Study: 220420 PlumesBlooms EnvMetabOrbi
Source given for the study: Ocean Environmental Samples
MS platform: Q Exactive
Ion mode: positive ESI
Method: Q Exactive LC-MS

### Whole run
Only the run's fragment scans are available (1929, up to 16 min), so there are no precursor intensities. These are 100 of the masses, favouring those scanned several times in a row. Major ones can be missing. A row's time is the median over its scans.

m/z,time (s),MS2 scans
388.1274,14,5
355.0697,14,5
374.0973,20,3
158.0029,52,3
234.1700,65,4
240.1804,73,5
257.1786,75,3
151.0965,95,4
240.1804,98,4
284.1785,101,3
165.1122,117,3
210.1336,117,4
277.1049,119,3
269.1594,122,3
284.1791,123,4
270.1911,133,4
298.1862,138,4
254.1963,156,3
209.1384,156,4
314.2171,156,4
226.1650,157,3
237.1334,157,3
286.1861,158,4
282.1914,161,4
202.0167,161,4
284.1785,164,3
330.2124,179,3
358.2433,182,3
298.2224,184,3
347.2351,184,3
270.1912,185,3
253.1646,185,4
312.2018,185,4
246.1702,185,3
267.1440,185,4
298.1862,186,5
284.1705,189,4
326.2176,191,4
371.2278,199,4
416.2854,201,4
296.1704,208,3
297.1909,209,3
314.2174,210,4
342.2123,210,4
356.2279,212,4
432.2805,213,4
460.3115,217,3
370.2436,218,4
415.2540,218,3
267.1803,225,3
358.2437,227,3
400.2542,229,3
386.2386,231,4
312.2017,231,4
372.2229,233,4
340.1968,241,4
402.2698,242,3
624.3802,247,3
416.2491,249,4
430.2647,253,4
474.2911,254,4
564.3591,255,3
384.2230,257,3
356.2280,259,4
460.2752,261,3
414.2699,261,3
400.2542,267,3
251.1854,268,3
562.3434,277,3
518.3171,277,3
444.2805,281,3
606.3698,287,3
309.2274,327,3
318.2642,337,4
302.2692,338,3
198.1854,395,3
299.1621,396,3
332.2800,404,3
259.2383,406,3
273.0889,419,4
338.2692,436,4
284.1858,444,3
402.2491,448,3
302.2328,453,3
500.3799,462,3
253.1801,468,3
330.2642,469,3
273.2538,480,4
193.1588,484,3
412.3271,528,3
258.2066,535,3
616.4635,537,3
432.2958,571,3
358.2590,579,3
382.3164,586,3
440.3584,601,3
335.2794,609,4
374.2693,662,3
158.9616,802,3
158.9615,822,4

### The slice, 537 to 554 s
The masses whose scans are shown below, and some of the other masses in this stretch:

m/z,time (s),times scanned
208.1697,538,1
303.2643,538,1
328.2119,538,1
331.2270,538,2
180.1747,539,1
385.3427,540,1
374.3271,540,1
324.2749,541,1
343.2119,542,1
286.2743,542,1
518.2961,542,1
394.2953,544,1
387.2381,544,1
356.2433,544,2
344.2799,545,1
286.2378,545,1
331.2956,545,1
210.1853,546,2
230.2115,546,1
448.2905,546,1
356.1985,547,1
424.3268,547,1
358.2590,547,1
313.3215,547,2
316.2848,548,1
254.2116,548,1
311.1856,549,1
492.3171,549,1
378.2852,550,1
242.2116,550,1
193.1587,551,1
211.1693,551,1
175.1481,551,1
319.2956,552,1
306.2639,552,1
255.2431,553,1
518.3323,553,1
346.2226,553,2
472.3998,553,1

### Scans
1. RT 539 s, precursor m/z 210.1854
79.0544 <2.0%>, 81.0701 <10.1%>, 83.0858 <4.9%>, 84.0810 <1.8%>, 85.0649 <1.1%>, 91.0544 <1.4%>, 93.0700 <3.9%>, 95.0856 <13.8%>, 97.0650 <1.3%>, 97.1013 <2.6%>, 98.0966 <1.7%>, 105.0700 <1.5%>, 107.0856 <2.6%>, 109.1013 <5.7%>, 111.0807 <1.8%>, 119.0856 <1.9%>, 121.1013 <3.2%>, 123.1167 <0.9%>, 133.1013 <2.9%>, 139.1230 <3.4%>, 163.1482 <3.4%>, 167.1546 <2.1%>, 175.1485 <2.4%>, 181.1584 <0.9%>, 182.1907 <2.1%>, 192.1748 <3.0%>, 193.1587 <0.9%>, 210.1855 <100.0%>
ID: Composition C13H24NO+; not identified further.
Peak assignments:
m/z 79.0544 C6H7+ (loss of C7H17NO)
m/z 81.0701 C6H9+ (loss of C7H15NO)
m/z 83.0858 C6H11+ (loss of C7H13NO)
m/z 84.0810 C5H10N+ (loss of C8H14O)
m/z 85.0649 C5H9O+ (loss of C8H15N)
m/z 91.0544 C7H7+
m/z 93.0700 C7H9+ (loss of C6H15NO)
m/z 95.0856 C7H11+ (loss of C6H13NO)
m/z 97.0650 C6H9O+ (loss of C7H15N)
m/z 97.1013 C7H13+ (loss of C6H11NO)
m/z 98.0966 C6H12N+ (loss of C7H12O)
m/z 105.0700 C8H9+
m/z 107.0856 C8H11+ (loss of C5H13NO)
m/z 109.1013 C8H13+ (loss of C5H11NO)
m/z 111.0807 C7H11O+ (loss of C6H13N)
m/z 121.1013 C9H13+ (loss of C4H11NO)
m/z 123.1167 C9H15+ (loss of C4H9NO)
m/z 163.1482 C12H19+ (loss of CH5NO)
m/z 175.1485 C13H19+ (loss of H2O + NH3)
m/z 181.1584 C12H21O+ (loss of CH3N)
m/z 182.1907 C12H24N+ (loss of CO)
m/z 192.1748 C13H22N+ (loss of H2O)
m/z 193.1587 C13H21O+ (loss of NH3)
m/z 210.1855 precursor

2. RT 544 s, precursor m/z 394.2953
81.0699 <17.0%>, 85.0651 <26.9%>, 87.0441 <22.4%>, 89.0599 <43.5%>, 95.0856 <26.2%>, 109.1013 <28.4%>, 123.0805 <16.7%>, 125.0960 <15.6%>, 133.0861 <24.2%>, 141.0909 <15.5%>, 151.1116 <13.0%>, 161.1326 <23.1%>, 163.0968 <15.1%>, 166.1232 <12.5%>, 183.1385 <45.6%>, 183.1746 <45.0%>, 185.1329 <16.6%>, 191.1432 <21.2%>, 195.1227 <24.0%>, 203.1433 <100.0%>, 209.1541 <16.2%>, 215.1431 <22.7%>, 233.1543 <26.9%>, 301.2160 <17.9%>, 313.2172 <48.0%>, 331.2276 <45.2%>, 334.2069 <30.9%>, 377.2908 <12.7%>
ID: Best ion formula, uncertain: C23H40NO4+.
Peak assignments:
m/z 81.0699 C6H9+
m/z 85.0651 C5H9O+
m/z 87.0441 C4H7O2+
m/z 95.0856 C7H11+
m/z 109.1013 C8H13+
m/z 123.0805 C8H11O+
m/z 125.0960 C8H13O+
m/z 141.0909 C8H13O2+
m/z 151.1116 C10H15O+
m/z 161.1326 C12H17+
m/z 163.0968 C7H15O4+
m/z 166.1232 C10H16NO+
m/z 183.1385 C11H19O2+
m/z 183.1746 C12H23O+
m/z 185.1329 C14H17+
m/z 191.1432 C13H19O+
m/z 203.1433 C14H19O+ (loss of C9H21NO3)
m/z 209.1541 C13H21O2+ (loss of C10H19NO2)
m/z 215.1431 C15H19O+
m/z 233.1543 C15H21O2+ (loss of C8H19NO2)
m/z 301.2160 C20H29O2+
m/z 313.2172 C21H29O2+
m/z 331.2276 C21H31O3+

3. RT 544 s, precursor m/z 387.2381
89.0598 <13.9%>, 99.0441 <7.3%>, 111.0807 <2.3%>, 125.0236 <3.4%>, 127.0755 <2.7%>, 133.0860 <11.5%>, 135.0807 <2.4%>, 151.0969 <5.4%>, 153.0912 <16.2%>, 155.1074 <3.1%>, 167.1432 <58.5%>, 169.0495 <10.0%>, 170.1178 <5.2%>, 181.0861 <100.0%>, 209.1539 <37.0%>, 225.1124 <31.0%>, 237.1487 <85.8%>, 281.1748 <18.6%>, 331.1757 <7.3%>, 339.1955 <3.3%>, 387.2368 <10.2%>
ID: Best ion formula, uncertain: C20H35O7+.
Peak assignments:
m/z 89.0598 C4H9O2+
m/z 99.0441 C5H7O2+
m/z 151.0969 C6H15O4+
m/z 153.0912 C9H13O2+
m/z 167.1432 C11H19O+
m/z 169.0495 C8H9O4+
m/z 181.0861 C10H13O3+
m/z 209.1539 C13H21O2+ (loss of C7H14O5)
m/z 225.1124 C12H17O4+ (loss of C8H18O3)
m/z 237.1487 C14H21O3+ (loss of C6H14O4)
m/z 281.1748 C16H25O4+ (loss of C4H10O3)
m/z 331.1757 C16H27O7+ (loss of C4H8)
m/z 387.2368 precursor

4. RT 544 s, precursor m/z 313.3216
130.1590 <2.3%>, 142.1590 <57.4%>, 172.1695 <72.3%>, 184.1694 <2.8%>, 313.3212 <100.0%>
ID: Likely formula C19H40N2O ([M+H]+, ion C19H41N2O+). Class: Carboxylic acids and derivatives.
Possible structures for C19H40N2O [M+H]+ (probability):
CCCCCCCCNCCC(=O)NCCCCCCCC (in silico), p=0.10
none of these, p=0.90
Peak assignments:
m/z 142.1590 C9H20N+ (loss of C10H21NO)
m/z 172.1695 C10H22NO+ (loss of C9H19N)
m/z 313.3212 precursor

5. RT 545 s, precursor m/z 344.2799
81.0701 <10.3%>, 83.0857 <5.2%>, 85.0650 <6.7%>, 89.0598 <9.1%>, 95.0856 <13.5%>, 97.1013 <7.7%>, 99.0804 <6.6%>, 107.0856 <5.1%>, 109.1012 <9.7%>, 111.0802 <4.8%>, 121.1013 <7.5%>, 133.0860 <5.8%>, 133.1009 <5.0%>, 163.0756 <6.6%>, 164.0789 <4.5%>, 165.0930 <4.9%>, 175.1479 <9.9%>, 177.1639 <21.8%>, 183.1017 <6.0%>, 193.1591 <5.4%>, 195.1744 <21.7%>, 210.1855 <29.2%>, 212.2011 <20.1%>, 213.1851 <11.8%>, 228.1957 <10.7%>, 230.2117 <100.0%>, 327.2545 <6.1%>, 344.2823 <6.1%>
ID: Composition C19H38NO4+; not identified further.
Peak assignments:
m/z 81.0701 C6H9+
m/z 83.0857 C6H11+
m/z 85.0650 C5H9O+
m/z 95.0856 C7H11+
m/z 97.1013 C7H13+
m/z 99.0804 C6H11O+
m/z 107.0856 C8H11+
m/z 109.1012 C8H13+
m/z 111.0802 C7H11O+
m/z 121.1013 C9H13+
m/z 163.0756 C10H11O2+
m/z 175.1479 C13H19+
m/z 177.1639 C13H21+
m/z 183.1017 C10H15O3+
m/z 195.1744 C13H23O+ (loss of C6H15NO3)
m/z 210.1855 C13H24NO+ (loss of C6H14O3)
m/z 212.2011 C13H26NO+ (loss of C6H12O3)
m/z 213.1851 C13H25O2+ (loss of C6H13NO2)
m/z 228.1957 C13H26NO2+ (loss of C6H12O2)
m/z 230.2117 C13H28NO2+ (loss of C6H10O2)
m/z 344.2823 precursor

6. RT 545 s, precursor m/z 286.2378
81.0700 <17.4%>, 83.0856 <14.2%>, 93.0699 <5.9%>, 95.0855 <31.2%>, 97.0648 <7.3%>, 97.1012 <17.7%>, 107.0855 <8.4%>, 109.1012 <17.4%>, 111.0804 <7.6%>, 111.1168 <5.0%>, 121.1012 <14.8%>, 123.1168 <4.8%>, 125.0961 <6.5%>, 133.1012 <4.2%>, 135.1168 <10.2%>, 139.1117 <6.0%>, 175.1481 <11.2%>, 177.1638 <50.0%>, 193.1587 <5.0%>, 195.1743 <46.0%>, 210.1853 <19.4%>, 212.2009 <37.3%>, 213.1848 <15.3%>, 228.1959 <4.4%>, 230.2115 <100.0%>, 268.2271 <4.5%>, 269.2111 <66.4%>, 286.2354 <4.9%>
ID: Composition C16H32NO3+; not identified further.
Peak assignments:
m/z 81.0700 C6H9+
m/z 83.0856 C6H11+
m/z 93.0699 C7H9+
m/z 95.0855 C7H11+ (loss of C9H21NO3)
m/z 97.0648 C6H9O+ (loss of C10H23NO2)
m/z 97.1012 C7H13+ (loss of C9H19NO3)
m/z 107.0855 C8H11+
m/z 109.1012 C8H13+ (loss of C8H19NO3)
m/z 111.0804 C7H11O+ (loss of C9H21NO2)
m/z 111.1168 C8H15+ (loss of C8H17NO3)
m/z 121.1012 C9H13+
m/z 123.1168 C9H15+ (loss of C7H17NO3)
m/z 125.0961 C8H13O+ (loss of C8H19NO2)
m/z 135.1168 C10H15+
m/z 139.1117 C9H15O+ (loss of C7H17NO2)
m/z 175.1481 C13H19+
m/z 177.1638 C13H21+
m/z 193.1587 C13H21O+
m/z 195.1743 C13H23O+ (loss of C3H9NO2)
m/z 210.1853 C13H24NO+ (loss of C3H8O2)
m/z 212.2009 C13H26NO+ (loss of C3H6O2)
m/z 213.1848 C13H25O2+ (loss of C3H7NO)
m/z 228.1959 C13H26NO2+ (loss of C3H6O)
m/z 230.2115 C13H28NO2+ (loss of C3H4O)
m/z 268.2271 C16H30NO2+ (loss of H2O)
m/z 269.2111 C16H29O3+ (loss of NH3)
m/z 286.2354 precursor

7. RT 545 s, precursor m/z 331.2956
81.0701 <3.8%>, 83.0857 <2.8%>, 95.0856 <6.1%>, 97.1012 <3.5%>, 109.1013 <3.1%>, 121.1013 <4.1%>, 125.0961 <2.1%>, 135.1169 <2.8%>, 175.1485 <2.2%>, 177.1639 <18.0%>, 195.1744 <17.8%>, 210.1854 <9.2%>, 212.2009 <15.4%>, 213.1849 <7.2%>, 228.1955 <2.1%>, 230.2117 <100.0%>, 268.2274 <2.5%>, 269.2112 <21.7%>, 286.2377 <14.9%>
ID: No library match. Tentative formulas, best first: C18H39N2O3+, score 0.33. Losses from the precursor: C2H7N to 286.2377. Fragments with one fitting formula: 95.0856 C7H11+.

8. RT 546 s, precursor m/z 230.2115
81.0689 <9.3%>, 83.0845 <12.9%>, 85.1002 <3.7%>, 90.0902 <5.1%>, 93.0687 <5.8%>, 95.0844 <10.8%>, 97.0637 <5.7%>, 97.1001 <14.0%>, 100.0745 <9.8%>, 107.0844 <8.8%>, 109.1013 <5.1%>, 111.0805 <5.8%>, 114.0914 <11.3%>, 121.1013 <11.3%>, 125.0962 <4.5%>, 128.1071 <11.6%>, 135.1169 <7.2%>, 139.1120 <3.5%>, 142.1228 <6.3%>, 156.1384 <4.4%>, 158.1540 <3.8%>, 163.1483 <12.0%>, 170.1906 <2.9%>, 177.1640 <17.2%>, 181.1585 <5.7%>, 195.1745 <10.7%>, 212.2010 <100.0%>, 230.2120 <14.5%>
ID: Composition C13H28NO2+; not identified further. Possibly formed in the source.
Peak assignments:
m/z 109.1013 C8H13+
m/z 111.0805 C7H11O+
m/z 114.0914 C6H12NO+ (loss of C7H16O)
m/z 121.1013 C9H13+
m/z 125.0962 C8H13O+
m/z 128.1071 C7H14NO+ (loss of C6H14O)
m/z 135.1169 C10H15+
m/z 142.1228 C8H16NO+ (loss of C5H12O)
m/z 156.1384 C9H18NO+ (loss of C4H10O)
m/z 163.1483 C12H19+
m/z 177.1640 C13H21+ (loss of 2 H2O + NH3)
m/z 181.1585 C12H21O+
m/z 195.1745 C13H23O+ (loss of H2O + NH3)
m/z 212.2010 C13H26NO+ (loss of H2O)
m/z 230.2120 precursor

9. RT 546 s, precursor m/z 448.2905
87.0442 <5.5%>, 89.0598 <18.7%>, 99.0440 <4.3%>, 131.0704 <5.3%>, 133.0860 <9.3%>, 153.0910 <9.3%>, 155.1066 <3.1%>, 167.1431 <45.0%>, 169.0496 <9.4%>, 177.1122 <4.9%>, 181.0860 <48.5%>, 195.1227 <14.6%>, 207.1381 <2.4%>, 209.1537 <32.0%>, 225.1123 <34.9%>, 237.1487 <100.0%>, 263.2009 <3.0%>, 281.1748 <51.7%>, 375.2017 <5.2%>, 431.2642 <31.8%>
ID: Likely formula C22H38O8 ([M+NH4]+, ion C22H42NO8+).
Peak assignments:
m/z 87.0442 C4H7O2+
m/z 89.0598 C4H9O2+
m/z 99.0440 C5H7O2+
m/z 131.0704 C6H11O3+
m/z 153.0910 C9H13O2+
m/z 167.1431 C11H19O+
m/z 169.0496 C8H9O4+
m/z 177.1122 C8H17O4+
m/z 181.0860 C10H13O3+
m/z 195.1227 C8H19O5+
m/z 209.1537 C13H21O2+
m/z 225.1123 C12H17O4+
m/z 237.1487 C14H21O3+
m/z 375.2017 C18H31O8+ (loss of C4H11N)
m/z 431.2642 C22H39O8+ (loss of NH3)

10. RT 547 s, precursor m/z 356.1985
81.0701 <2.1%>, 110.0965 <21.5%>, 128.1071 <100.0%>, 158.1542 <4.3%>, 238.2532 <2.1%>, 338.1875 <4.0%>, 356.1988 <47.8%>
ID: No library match. Tentative formulas, best first: C18H31NO4P+, score 0.49. Fragments with one fitting formula: 128.1071 C7H14NO+, 110.0965 C7H12N+.

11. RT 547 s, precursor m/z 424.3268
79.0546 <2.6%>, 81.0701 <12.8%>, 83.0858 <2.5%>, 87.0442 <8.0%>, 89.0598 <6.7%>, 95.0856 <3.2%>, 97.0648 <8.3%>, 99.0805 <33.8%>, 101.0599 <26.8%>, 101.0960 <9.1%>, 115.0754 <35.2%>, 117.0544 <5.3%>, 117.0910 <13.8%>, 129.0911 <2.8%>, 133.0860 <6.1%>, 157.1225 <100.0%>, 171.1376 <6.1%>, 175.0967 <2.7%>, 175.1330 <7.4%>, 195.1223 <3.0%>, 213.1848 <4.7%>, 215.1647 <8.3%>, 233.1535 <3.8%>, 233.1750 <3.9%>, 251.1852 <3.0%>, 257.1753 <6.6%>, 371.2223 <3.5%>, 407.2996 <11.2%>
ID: Likely formula C21H42O7 ([M+NH4]+, ion C21H46NO7+). Class: Organooxygen compounds.
Possible structures for C21H42O7 [M+NH4]+ (probability):
C=CCOCC(C)OCC(C)OCC(C)OCC(C)OCC(C)OCC(C)O, p=0.41
none of these, p=0.59
Peak assignments:
m/z 81.0701 C6H9+
m/z 87.0442 C4H7O2+
m/z 89.0598 C4H9O2+
m/z 97.0648 C6H9O+
m/z 99.0805 C6H11O+
m/z 101.0599 C5H9O2+
m/z 101.0960 C6H13O+
m/z 115.0754 C6H11O2+
m/z 117.0544 C5H9O3+
m/z 117.0910 C6H13O2+
m/z 157.1225 C9H17O2+
m/z 171.1376 C10H19O2+
m/z 175.1330 C9H19O3+
m/z 213.1848 C13H25O2+
m/z 215.1647 C12H23O3+
m/z 407.2996 C21H43O7+ (loss of NH3)

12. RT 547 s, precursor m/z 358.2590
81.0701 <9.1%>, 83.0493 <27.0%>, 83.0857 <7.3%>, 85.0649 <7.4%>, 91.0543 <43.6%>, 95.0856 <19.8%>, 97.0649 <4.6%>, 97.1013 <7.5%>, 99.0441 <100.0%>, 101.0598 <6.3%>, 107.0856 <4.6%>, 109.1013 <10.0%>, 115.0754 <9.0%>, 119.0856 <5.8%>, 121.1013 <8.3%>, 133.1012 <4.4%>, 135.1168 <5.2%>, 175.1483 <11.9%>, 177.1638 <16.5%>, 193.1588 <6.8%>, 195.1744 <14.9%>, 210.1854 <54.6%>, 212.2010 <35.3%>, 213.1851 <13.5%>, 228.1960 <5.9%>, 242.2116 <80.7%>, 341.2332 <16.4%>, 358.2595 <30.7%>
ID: Best ion formula, uncertain: C19H36NO5+.
Peak assignments:
m/z 81.0701 C6H9+
m/z 83.0493 C5H7O+
m/z 83.0857 C6H11+
m/z 85.0649 C5H9O+
m/z 91.0543 C7H7+
m/z 95.0856 C7H11+
m/z 97.0649 C6H9O+
m/z 97.1013 C7H13+
m/z 99.0441 C5H7O2+
m/z 101.0598 C5H9O2+
m/z 107.0856 C8H11+
m/z 109.1013 C8H13+
m/z 115.0754 C6H11O2+
m/z 119.0856 C9H11+
m/z 121.1013 C9H13+
m/z 135.1168 C10H15+
m/z 175.1483 C13H19+
m/z 177.1638 C13H21+ (loss of C6H15NO5)
m/z 193.1588 C13H21O+ (loss of C6H15NO4)
m/z 195.1744 C13H23O+ (loss of C6H13NO4)
m/z 210.1854 C13H24NO+ (loss of C6H12O4)
m/z 212.2010 C13H26NO+ (loss of C6H10O4)
m/z 213.1851 C13H25O2+ (loss of C6H11NO3)
m/z 228.1960 C13H26NO2+ (loss of C6H10O3)
m/z 242.2116 C14H28NO2+ (loss of C5H8O3)
m/z 341.2332 C19H33O5+ (loss of NH3)
m/z 358.2595 precursor

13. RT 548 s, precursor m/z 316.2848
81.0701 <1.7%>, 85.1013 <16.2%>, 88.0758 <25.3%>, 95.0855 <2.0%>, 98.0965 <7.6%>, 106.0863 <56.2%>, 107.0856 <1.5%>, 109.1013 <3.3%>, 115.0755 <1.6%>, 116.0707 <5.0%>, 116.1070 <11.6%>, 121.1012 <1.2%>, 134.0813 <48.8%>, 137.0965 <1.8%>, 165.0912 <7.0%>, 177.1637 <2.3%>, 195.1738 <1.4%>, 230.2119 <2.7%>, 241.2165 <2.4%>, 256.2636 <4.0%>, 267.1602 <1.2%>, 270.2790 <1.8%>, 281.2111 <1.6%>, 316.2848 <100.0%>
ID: Composition C18H38NO3+; not identified further.
Peak assignments:
m/z 85.1013 C6H13+
m/z 88.0758 C4H10NO+
m/z 98.0965 C6H12N+
m/z 106.0863 C4H12NO2+
m/z 109.1013 C8H13+
m/z 116.0707 C5H10NO2+
m/z 116.1070 C6H14NO+
m/z 134.0813 C5H12NO3+ (loss of C13H26)
m/z 230.2119 C13H28NO2+ (loss of C5H10O)
m/z 241.2165 C15H29O2+ (loss of C3H9NO)
m/z 256.2636 C16H34NO+ (loss of C2H4O2)
m/z 316.2848 precursor

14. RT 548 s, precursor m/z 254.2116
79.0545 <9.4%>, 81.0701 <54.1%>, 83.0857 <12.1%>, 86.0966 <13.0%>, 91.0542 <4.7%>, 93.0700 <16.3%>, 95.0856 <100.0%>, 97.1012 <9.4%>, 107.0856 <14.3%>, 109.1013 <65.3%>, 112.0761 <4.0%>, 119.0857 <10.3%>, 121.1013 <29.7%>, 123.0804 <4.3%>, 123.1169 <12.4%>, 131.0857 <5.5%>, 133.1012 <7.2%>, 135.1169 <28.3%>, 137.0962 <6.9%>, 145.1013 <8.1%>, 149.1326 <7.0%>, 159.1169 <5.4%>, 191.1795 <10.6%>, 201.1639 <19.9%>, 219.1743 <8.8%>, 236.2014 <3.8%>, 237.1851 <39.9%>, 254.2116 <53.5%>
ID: Composition C15H28NO2+; not identified further.
Peak assignments:
m/z 79.0545 C6H7+ (loss of C9H21NO2)
m/z 81.0701 C6H9+ (loss of C9H19NO2)
m/z 83.0857 C6H11+ (loss of C9H17NO2)
m/z 86.0966 C5H12N+ (loss of C10H16O2)
m/z 91.0542 C7H7+
m/z 93.0700 C7H9+ (loss of C8H19NO2)
m/z 95.0856 C7H11+ (loss of C8H17NO2)
m/z 97.1012 C7H13+ (loss of C8H15NO2)
m/z 107.0856 C8H11+ (loss of C7H17NO2)
m/z 109.1013 C8H13+ (loss of C7H15NO2)
m/z 119.0857 C9H11+
m/z 121.1013 C9H13+ (loss of C6H15NO2)
m/z 123.0804 C8H11O+ (loss of C7H17NO)
m/z 123.1169 C9H15+ (loss of C6H13NO2)
m/z 131.0857 C10H11+
m/z 135.1169 C10H15+ (loss of C5H13NO2)
m/z 137.0962 C9H13O+ (loss of C6H15NO)
m/z 149.1326 C11H17+ (loss of C4H11NO2)
m/z 159.1169 C12H15+
m/z 191.1795 C14H23+ (loss of CH5NO2)
m/z 201.1639 C15H21+ (loss of 2 H2O + NH3)
m/z 219.1743 C15H23O+ (loss of H2O + NH3)
m/z 237.1851 C15H25O2+ (loss of NH3)
m/z 254.2116 precursor

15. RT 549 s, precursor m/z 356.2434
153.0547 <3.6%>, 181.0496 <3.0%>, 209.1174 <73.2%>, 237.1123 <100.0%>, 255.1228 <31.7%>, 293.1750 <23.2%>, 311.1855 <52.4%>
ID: Likely formula C19H30O5 ([M+NH4]+, ion C19H34NO5+).
Peak assignments:
m/z 209.1174 C12H17O3+ (loss of C7H17NO2)
m/z 255.1228 C13H19O5+ (loss of C6H15N)
m/z 293.1750 C17H25O4+
m/z 311.1855 C17H27O5+ (loss of C2H7N)

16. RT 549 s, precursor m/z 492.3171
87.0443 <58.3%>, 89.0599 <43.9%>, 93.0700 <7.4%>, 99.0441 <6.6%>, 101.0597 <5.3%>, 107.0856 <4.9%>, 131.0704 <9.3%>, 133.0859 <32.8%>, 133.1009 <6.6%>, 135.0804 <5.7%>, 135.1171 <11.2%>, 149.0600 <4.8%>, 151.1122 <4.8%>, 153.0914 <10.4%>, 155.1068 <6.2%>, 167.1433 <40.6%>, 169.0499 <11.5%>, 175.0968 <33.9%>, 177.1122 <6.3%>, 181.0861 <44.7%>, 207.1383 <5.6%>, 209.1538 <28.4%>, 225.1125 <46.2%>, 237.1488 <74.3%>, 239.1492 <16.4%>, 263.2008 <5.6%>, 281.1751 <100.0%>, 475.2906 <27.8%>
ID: Best ion formula, uncertain: C24H46NO9+. This spectrum alone may not be enough to confirm it.
Peak assignments:
m/z 87.0443 C4H7O2+
m/z 89.0599 C4H9O2+
m/z 93.0700 C7H9+
m/z 99.0441 C5H7O2+
m/z 101.0597 C5H9O2+
m/z 107.0856 C8H11+
m/z 131.0704 C6H11O3+
m/z 135.0804 C9H11O+
m/z 135.1171 C10H15+
m/z 149.0600 C9H9O2+
m/z 151.1122 C10H15O+
m/z 153.0914 C9H13O2+
m/z 155.1068 C9H15O2+
m/z 167.1433 C11H19O+
m/z 169.0499 C8H9O4+
m/z 175.0968 C8H15O4+
m/z 177.1122 C8H17O4+
m/z 181.0861 C10H13O3+
m/z 207.1383 C13H19O2+
m/z 209.1538 C13H21O2+
m/z 225.1125 C12H17O4+
m/z 237.1488 C14H21O3+
m/z 239.1492 C10H23O6+
m/z 263.2008 C17H27O2+
m/z 475.2906 C24H43O9+ (loss of NH3)

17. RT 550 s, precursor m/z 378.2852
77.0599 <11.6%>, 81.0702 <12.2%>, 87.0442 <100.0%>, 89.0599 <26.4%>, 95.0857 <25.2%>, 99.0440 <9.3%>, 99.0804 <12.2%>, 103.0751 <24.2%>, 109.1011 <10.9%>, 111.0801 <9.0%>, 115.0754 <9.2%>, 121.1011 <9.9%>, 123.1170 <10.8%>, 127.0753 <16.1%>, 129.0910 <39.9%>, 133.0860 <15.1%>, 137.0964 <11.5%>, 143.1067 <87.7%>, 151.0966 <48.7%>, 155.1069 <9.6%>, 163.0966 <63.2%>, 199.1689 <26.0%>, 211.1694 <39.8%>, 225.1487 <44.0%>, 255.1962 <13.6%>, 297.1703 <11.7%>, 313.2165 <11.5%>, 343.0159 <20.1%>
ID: Best ion formula, uncertain: C19H40NO6+.
Peak assignments:
m/z 77.0599 C3H9O2+
m/z 81.0702 C6H9+
m/z 87.0442 C4H7O2+
m/z 89.0599 C4H9O2+
m/z 95.0857 C7H11+
m/z 99.0440 C5H7O2+
m/z 99.0804 C6H11O+
m/z 103.0751 C5H11O2+
m/z 109.1011 C8H13+
m/z 111.0801 C7H11O+
m/z 115.0754 C6H11O2+
m/z 121.1011 C9H13+
m/z 123.1170 C9H15+
m/z 127.0753 C7H11O2+
m/z 129.0910 C7H13O2+
m/z 137.0964 C9H13O+
m/z 143.1067 C8H15O2+
m/z 151.0966 C6H15O4+
m/z 155.1069 C9H15O2+
m/z 163.0966 C7H15O4+
m/z 199.1689 C12H23O2+ (loss of C7H17NO4)

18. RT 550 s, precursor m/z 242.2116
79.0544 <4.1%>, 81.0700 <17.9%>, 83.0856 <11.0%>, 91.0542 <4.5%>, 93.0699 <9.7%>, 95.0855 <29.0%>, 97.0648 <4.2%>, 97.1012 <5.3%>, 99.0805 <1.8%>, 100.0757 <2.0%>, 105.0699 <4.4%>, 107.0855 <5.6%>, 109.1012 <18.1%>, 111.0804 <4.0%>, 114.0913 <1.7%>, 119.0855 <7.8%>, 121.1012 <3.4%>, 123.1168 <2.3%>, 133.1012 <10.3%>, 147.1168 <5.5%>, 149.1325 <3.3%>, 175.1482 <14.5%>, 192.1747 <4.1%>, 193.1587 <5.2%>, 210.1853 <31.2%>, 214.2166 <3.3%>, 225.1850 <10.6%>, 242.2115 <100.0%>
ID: Composition C14H28NO2+; not identified further.
Peak assignments:
m/z 79.0544 C6H7+
m/z 81.0700 C6H9+ (loss of C8H19NO2)
m/z 83.0856 C6H11+ (loss of C8H17NO2)
m/z 91.0542 C7H7+
m/z 93.0699 C7H9+
m/z 95.0855 C7H11+ (loss of C7H17NO2)
m/z 97.0648 C6H9O+ (loss of C8H19NO)
m/z 97.1012 C7H13+ (loss of C7H15NO2)
m/z 99.0805 C6H11O+ (loss of C8H17NO)
m/z 100.0757 C5H10NO+ (loss of C9H18O)
m/z 105.0699 C8H9+
m/z 107.0855 C8H11+
m/z 109.1012 C8H13+ (loss of C6H15NO2)
m/z 111.0804 C7H11O+ (loss of C7H17NO)
m/z 114.0913 C6H12NO+ (loss of C8H16O)
m/z 119.0855 C9H11+
m/z 121.1012 C9H13+
m/z 123.1168 C9H15+ (loss of C5H13NO2)
m/z 147.1168 C11H15+
m/z 149.1325 C11H17+
m/z 175.1482 C13H19+
m/z 192.1747 C13H22N+
m/z 193.1587 C13H21O+
m/z 210.1853 C13H24NO+ (loss of CH4O)
m/z 214.2166 C13H28NO+ (loss of CO)
m/z 225.1850 C14H25O2+ (loss of NH3)
m/z 242.2115 precursor

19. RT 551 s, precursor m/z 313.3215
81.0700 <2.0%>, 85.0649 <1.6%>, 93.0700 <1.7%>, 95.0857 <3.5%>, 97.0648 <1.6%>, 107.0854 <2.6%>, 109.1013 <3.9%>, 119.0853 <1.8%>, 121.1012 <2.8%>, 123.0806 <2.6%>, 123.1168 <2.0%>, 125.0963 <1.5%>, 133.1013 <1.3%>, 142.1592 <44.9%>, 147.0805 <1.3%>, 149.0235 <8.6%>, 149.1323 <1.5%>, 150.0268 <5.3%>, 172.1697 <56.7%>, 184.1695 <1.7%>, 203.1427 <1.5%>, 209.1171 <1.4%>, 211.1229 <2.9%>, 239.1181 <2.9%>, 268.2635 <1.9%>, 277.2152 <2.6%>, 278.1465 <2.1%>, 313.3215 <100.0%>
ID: Likely formula C19H40N2O ([M+H]+, ion C19H41N2O+).
Possible structures for C19H40N2O [M+H]+ (probability):
CCCCCCCCNCCC(=O)NCCCCCCCC (in silico), p=0.10
none of these, p=0.90
Peak assignments:
m/z 95.0857 C7H11+
m/z 107.0854 C8H11+
m/z 109.1013 C8H13+
m/z 121.1012 C9H13+
m/z 123.0806 C8H11O+
m/z 142.1592 C9H20N+ (loss of C10H21NO)
m/z 172.1697 C10H22NO+ (loss of C9H19N)
m/z 313.3215 precursor

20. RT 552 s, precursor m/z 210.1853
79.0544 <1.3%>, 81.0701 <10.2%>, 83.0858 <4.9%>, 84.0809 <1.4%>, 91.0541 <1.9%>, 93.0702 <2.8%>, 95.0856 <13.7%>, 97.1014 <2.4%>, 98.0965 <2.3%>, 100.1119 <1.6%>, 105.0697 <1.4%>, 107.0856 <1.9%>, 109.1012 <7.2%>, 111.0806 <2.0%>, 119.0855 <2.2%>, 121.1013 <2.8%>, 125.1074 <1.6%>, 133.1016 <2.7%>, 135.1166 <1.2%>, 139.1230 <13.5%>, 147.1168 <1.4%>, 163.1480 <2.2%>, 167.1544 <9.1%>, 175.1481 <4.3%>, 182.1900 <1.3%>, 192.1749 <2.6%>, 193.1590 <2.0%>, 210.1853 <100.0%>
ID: Composition C13H24NO+; not identified further.
Peak assignments:
m/z 79.0544 C6H7+ (loss of C7H17NO)
m/z 81.0701 C6H9+ (loss of C7H15NO)
m/z 83.0858 C6H11+ (loss of C7H13NO)
m/z 84.0809 C5H10N+ (loss of C8H14O)
m/z 91.0541 C7H7+
m/z 93.0702 C7H9+ (loss of C6H15NO)
m/z 95.0856 C7H11+ (loss of C6H13NO)
m/z 97.1014 C7H13+ (loss of C6H11NO)
m/z 98.0965 C6H12N+ (loss of C7H12O)
m/z 100.1119 C6H14N+ (loss of C7H10O)
m/z 105.0697 C8H9+
m/z 107.0856 C8H11+ (loss of C5H13NO)
m/z 109.1012 C8H13+ (loss of C5H11NO)
m/z 111.0806 C7H11O+ (loss of C6H13N)
m/z 121.1013 C9H13+ (loss of C4H11NO)
m/z 135.1166 C10H15+ (loss of C3H9NO)
m/z 147.1168 C11H15+
m/z 163.1480 C12H19+ (loss of CH5NO)
m/z 175.1481 C13H19+ (loss of H2O + NH3)
m/z 182.1900 C12H24N+ (loss of CO)
m/z 192.1749 C13H22N+ (loss of H2O)
m/z 193.1590 C13H21O+ (loss of NH3)
m/z 210.1853 precursor

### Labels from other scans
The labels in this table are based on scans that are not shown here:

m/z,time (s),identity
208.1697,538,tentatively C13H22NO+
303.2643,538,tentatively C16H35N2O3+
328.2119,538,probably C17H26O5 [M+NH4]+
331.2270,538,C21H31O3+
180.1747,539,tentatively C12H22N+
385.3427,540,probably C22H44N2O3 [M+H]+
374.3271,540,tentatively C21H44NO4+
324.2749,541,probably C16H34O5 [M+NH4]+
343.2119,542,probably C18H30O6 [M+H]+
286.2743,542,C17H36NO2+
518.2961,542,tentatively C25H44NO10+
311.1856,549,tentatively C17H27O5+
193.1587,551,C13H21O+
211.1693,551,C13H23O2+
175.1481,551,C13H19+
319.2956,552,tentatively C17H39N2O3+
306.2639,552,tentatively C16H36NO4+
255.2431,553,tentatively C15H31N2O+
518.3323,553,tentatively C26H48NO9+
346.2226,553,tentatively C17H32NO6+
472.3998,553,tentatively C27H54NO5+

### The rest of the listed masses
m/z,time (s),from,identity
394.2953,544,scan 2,tentatively C23H40NO4+
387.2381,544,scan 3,tentatively C20H35O7+
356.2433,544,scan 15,probably C19H30O5 [M+NH4]+
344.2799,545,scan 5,C19H38NO4+
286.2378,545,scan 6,C16H32NO3+
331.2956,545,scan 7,unassigned
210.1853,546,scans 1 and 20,"C13H24NO+, in a PEG-type series, so probably a contaminant"
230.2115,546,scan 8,C13H28NO2+
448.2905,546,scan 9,probably C22H38O8 [M+NH4]+
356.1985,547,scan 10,unassigned
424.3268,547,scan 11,probably C21H42O7 [M+NH4]+
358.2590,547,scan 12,"tentatively C19H36NO5+, in a PEG-type series, so probably a contaminant"
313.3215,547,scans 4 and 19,probably C19H40N2O [M+H]+
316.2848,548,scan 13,C18H38NO3+
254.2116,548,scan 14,"C15H28NO2+, in a PEG-type series, so probably a contaminant"
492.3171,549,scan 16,tentatively C24H46NO9+
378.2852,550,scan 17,tentatively C19H40NO6+
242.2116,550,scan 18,C14H28NO2+